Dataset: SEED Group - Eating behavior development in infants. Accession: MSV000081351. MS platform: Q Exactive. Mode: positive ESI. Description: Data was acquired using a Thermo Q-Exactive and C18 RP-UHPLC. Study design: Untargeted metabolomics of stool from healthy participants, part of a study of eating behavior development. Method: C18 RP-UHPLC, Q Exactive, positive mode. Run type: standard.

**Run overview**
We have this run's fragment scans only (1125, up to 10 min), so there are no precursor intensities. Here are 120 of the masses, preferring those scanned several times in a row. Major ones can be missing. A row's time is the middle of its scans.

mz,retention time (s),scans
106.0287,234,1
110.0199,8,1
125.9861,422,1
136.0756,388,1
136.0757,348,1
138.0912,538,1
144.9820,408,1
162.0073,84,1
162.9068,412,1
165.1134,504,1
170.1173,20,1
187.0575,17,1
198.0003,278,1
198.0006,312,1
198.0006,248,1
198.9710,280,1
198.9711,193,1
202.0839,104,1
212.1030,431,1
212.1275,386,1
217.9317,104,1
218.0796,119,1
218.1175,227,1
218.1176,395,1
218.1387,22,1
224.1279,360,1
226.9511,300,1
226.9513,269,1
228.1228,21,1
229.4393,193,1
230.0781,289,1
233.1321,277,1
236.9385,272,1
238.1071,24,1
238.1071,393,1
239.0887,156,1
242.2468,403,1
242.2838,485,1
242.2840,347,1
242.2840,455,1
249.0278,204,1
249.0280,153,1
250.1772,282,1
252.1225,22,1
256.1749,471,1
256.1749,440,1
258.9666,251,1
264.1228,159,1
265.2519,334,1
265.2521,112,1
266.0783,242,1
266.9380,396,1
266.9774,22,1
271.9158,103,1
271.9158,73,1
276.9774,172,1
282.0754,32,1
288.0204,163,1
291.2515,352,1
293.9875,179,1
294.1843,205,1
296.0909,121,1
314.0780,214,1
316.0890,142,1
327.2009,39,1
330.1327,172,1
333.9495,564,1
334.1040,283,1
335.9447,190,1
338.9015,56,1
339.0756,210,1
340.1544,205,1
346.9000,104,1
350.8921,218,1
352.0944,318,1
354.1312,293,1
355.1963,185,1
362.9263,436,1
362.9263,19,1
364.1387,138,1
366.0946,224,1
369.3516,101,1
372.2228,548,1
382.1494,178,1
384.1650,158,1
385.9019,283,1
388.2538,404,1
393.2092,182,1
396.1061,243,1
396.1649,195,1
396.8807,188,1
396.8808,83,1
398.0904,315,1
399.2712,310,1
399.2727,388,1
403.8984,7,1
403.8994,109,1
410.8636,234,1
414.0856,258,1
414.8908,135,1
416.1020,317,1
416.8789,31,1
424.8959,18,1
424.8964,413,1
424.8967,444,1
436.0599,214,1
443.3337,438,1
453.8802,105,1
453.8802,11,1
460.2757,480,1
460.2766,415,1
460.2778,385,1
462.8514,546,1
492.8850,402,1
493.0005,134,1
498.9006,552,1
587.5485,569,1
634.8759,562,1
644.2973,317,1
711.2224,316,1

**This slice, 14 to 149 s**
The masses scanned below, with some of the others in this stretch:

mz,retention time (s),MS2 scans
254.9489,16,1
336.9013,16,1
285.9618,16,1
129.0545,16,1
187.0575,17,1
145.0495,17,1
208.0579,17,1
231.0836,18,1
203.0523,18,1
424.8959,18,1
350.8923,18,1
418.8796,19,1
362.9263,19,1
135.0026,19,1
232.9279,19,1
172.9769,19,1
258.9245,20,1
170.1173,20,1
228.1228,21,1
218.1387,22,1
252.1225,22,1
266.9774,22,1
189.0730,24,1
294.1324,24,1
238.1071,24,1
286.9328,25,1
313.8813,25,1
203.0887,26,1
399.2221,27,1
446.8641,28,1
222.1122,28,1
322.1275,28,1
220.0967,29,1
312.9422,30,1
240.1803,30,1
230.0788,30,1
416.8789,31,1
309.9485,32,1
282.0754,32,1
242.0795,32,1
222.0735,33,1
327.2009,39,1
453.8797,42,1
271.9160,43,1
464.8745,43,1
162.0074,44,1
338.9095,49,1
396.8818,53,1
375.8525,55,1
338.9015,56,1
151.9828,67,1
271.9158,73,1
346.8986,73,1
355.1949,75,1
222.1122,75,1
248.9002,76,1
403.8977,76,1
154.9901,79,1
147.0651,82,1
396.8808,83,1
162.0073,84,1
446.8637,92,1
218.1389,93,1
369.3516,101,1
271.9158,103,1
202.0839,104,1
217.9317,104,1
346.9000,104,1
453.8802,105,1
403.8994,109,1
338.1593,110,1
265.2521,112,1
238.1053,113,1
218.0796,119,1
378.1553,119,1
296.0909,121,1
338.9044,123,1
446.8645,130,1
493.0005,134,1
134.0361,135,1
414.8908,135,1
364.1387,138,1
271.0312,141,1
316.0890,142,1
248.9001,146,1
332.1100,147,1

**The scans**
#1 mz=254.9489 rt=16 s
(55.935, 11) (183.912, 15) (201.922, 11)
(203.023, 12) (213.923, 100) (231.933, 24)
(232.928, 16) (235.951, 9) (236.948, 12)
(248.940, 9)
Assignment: Likely inorganic or metal-containing ion. (p = 0.80)

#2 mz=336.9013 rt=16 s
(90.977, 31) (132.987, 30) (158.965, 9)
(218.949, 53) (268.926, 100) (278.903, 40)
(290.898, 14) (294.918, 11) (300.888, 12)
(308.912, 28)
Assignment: Likely inorganic or metal-containing ion. (p = 0.65)

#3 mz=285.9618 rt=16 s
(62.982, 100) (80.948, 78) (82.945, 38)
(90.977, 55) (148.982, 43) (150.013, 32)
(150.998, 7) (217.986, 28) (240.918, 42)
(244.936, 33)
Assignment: Likely inorganic or metal-containing ion. (p = 0.65)

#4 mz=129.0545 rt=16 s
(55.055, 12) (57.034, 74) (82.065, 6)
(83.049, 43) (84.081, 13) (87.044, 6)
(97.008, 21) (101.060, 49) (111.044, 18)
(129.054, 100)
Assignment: Mass differences fit H2O to 111.044, CO to 101.060, CH2O2 to 83.049, C2H2O3 to 55.055. Low-mass fragments fit 87.044 C4H7O2+, 83.049 C5H7O+, 57.034 C3H5O+, 55.055 C4H7+. No confident formula. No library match.

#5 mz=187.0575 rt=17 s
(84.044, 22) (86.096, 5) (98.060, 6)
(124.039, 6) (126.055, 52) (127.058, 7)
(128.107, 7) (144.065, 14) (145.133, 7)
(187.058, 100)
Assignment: Best ion formula, uncertain: C6H12NaO5+. A better scan would help confirm this.

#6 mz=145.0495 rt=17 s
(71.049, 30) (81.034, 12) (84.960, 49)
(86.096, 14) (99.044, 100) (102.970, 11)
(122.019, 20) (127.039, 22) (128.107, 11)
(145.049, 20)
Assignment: Mass differences fit H2O to 127.039, CH2O2 to 99.044, CH2O2 + H2O to 81.034, C2H2O3 to 71.049. Low-mass fragments fit 81.034 C5H5O+, 71.049 C4H7O+. No confident formula. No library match.

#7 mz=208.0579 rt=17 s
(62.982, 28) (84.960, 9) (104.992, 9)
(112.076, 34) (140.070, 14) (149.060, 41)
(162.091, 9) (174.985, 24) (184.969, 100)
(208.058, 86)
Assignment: Composition C8H11NNaO4+; not identified further. This ion alone may not settle the call.

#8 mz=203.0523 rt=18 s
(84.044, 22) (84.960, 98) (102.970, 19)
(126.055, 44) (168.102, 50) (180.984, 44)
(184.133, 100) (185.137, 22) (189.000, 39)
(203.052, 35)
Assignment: Best ion formula, uncertain: C6H12NaO6+. A better scan would help confirm this. Some main peaks are unassigned, so the spectrum may be mixed.

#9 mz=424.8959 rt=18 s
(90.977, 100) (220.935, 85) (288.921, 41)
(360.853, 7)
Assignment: Likely inorganic or metal-containing ion. A better scan would help confirm this. (p = 0.77)

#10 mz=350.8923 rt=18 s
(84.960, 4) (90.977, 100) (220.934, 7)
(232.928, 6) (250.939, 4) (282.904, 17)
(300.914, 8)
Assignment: Likely inorganic or metal-containing ion. (p = 0.80)

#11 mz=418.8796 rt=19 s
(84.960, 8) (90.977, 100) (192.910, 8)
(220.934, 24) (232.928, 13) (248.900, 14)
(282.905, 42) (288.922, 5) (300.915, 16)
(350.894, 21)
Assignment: Likely inorganic or metal-containing ion. (p = 0.80)

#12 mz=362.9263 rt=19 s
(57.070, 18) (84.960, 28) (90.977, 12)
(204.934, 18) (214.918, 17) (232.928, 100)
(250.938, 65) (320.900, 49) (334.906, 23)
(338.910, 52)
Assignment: Likely salt cluster ion. (p = 0.80)

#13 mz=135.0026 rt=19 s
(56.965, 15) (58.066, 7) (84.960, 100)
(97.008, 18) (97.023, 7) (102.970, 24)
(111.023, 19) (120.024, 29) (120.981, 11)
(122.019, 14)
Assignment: Best ion formula, uncertain: C2H3N2O5+. May be an in-source fragment. Some main peaks are unassigned, so the spectrum may be mixed.

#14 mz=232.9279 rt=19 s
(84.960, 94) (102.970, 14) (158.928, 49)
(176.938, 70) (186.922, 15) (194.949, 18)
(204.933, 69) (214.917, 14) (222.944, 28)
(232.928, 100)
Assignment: Likely inorganic or metal-containing ion. (p = 0.80)

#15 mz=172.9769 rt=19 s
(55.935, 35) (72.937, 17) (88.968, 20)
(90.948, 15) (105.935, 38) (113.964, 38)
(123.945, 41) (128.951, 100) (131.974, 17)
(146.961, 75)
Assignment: Likely inorganic or metal-containing ion. (p = 0.80)

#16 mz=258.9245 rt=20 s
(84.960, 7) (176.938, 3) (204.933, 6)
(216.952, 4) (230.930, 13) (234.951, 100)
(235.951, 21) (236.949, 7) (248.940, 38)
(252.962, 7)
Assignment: Likely inorganic or metal-containing ion. (p = 0.80)

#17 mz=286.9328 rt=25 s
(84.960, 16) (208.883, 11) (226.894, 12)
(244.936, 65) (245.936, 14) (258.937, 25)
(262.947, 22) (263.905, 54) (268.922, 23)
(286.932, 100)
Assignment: Likely inorganic or metal-containing ion. (p = 0.80)

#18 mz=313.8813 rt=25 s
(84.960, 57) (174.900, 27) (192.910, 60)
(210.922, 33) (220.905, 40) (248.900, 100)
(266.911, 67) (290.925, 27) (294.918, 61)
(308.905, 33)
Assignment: Likely inorganic or metal-containing ion. (p = 0.80)

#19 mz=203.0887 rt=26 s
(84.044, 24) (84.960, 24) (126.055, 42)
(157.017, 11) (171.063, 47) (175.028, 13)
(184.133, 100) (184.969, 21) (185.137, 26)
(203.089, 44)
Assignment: Best ion formula, uncertain: C7H16NaO5+. A better scan would help confirm this. Some main peaks are unassigned, so the spectrum may be mixed.

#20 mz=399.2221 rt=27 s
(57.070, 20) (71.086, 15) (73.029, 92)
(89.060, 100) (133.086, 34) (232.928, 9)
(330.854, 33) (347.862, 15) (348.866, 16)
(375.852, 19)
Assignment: Best ion formula, uncertain: C17H35O10+. (p = 0.63).
Structure candidates for C17H34O10 [M+H]+, most likely first: O=C(O)CCOCCOCCOCCOCCOCCOCCOCCO: 36%; other: 64%
Annotated peaks: 57.070 C4H9+; 71.086 C5H11+; 73.029 C3H5O2+; 89.060 C4H9O2+; 133.086 C6H13O3+

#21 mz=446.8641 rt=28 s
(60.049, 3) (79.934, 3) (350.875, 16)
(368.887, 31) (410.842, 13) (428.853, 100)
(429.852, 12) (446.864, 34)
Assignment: Likely inorganic or metal-containing ion. (p = 0.80)

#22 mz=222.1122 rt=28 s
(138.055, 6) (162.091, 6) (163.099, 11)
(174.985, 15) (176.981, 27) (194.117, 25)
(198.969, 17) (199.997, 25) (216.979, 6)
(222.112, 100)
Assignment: Best ion formula, uncertain: C12H16NO3+. A better scan would help confirm this.

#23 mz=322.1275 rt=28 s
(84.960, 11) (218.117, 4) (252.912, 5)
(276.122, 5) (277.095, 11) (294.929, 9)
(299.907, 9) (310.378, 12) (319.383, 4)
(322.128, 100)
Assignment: Mass differences fit CH2O2 to 276.122. No confident formula. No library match.

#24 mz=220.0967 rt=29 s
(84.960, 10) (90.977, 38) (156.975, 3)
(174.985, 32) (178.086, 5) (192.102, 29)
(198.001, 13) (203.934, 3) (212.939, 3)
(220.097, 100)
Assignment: Best ion formula, uncertain: C12H14NO3+. This ion alone may not settle the call.

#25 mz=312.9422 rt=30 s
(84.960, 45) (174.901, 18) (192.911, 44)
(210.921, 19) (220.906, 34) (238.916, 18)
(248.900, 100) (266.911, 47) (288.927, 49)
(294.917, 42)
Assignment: Likely inorganic or metal-containing ion. (p = 0.80)

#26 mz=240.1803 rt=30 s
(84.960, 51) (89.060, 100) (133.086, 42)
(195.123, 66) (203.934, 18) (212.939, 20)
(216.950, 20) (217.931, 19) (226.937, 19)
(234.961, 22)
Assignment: C10H26NO5+; most likely C10H22O5 as [M+NH4]+. No structure assigned. Some main peaks are unassigned, so the spectrum may be mixed.

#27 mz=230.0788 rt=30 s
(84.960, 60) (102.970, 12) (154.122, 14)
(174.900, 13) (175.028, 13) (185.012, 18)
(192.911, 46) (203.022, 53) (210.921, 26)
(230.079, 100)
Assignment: Best ion formula, uncertain: C11H13NNaO3+. This ion alone may not settle the call. Some main peaks are unassigned, so the spectrum may be mixed.

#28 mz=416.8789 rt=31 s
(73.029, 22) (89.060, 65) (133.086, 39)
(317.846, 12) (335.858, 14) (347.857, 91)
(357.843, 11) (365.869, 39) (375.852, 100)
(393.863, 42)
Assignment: Likely inorganic or metal-containing ion. (p = 0.80)

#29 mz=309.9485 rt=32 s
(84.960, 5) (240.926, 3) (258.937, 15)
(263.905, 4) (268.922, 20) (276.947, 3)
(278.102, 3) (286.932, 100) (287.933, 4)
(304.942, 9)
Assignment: Likely inorganic or metal-containing ion. (p = 0.80)

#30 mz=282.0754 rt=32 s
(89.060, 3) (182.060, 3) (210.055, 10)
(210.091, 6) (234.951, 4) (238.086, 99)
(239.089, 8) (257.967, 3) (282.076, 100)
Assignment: C16H12NO4+; most likely C16H11NO4 as [M+H]+. No structure assigned. (p = 0.82).
Annotated peaks: 210.055 C13H8NO2+ (C3H4O2 lost); 210.091 C14H12NO+ (C2O3 lost); 238.086 C15H12NO2+ (CO2 lost); 282.076 C16H12NO4+ precursor

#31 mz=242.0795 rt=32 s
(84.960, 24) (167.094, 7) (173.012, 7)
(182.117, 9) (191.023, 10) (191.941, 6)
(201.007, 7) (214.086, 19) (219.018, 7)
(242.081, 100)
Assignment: No confident formula. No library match.

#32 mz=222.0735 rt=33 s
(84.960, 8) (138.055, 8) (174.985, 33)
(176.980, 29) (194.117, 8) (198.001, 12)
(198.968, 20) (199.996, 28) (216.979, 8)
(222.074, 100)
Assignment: Composition C9H13NNaO4+; not identified further. This ion alone may not settle the call.

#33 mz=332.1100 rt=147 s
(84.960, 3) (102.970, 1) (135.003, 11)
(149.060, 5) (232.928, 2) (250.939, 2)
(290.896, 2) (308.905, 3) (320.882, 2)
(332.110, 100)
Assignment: No confident formula. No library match.

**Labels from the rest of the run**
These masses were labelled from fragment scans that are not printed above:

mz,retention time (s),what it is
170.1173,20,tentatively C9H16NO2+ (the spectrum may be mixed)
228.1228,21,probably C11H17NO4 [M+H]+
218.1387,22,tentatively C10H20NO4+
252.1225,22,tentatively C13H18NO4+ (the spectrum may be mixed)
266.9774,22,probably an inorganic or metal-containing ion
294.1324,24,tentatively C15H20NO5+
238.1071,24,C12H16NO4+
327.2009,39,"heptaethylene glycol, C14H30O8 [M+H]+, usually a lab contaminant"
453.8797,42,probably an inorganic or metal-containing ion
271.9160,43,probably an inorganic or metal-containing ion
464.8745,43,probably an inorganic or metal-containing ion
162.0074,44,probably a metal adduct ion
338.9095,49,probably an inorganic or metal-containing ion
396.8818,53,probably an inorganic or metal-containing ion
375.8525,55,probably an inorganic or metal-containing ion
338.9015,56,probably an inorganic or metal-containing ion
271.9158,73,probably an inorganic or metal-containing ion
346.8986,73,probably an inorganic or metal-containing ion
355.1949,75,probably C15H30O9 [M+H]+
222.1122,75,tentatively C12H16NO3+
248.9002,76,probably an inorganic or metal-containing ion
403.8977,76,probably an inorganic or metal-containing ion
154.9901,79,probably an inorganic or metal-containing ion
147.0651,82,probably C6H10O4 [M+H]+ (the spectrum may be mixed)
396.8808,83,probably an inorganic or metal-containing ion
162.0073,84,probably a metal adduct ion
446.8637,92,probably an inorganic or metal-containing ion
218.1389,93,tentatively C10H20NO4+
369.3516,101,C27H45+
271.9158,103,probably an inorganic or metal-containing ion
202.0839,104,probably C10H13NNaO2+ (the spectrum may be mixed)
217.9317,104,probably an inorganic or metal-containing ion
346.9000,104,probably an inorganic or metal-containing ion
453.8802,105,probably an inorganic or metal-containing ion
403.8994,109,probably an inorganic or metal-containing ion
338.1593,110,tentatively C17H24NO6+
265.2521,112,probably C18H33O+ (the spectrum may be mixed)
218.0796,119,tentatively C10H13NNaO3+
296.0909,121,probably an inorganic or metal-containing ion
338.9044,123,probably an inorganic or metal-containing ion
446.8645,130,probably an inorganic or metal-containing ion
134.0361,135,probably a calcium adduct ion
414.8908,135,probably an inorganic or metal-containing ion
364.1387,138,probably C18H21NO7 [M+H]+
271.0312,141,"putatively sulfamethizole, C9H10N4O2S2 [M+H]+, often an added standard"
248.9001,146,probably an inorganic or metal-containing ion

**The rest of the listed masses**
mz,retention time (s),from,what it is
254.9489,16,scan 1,probably an inorganic or metal-containing ion
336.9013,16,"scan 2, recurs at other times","probably an inorganic or metal-containing ion (perhaps background, or a peak's tail)"
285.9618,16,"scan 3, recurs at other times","probably an inorganic or metal-containing ion (perhaps background, or a peak's tail)"
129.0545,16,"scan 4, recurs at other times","unknown (perhaps background, or a peak's tail)"
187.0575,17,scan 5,tentatively C6H12NaO5+
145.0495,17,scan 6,unknown
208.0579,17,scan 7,probably C8H11NNaO4+
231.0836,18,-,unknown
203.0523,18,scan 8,tentatively C6H12NaO6+ (the spectrum may be mixed)
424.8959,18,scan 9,probably an inorganic or metal-containing ion
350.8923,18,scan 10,probably an inorganic or metal-containing ion
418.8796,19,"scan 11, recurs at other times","probably an inorganic or metal-containing ion (perhaps background, or a peak's tail)"
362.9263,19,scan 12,probably a salt cluster ion
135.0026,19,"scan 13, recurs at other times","tentatively C2H3N2O5+ (the spectrum may be mixed) (perhaps background, or a peak's tail)"
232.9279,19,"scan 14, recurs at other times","probably an inorganic or metal-containing ion (perhaps background, or a peak's tail)"
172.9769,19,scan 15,probably an inorganic or metal-containing ion
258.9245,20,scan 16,probably an inorganic or metal-containing ion
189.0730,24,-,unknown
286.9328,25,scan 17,probably an inorganic or metal-containing ion
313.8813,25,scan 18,probably an inorganic or metal-containing ion
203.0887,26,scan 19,tentatively C7H16NaO5+ (the spectrum may be mixed)
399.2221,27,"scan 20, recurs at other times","tentatively C17H35O10+ (perhaps background, or a peak's tail)"
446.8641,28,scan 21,probably an inorganic or metal-containing ion
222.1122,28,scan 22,tentatively C12H16NO3+
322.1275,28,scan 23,unknown
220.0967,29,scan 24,tentatively C12H14NO3+
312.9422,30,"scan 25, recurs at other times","probably an inorganic or metal-containing ion (perhaps background, or a peak's tail)"
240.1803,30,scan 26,probably C10H22O5 [M+NH4]+ (the spectrum may be mixed)
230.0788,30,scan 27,tentatively C11H13NNaO3+ (the spectrum may be mixed)
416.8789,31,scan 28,probably an inorganic or metal-containing ion
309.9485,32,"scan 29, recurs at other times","probably an inorganic or metal-containing ion (perhaps background, or a peak's tail)"
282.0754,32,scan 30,probably C16H11NO4 [M+H]+
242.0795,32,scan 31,unknown
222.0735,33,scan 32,probably C9H13NNaO4+
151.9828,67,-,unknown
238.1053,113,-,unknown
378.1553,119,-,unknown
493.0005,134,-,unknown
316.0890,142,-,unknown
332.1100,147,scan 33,unknown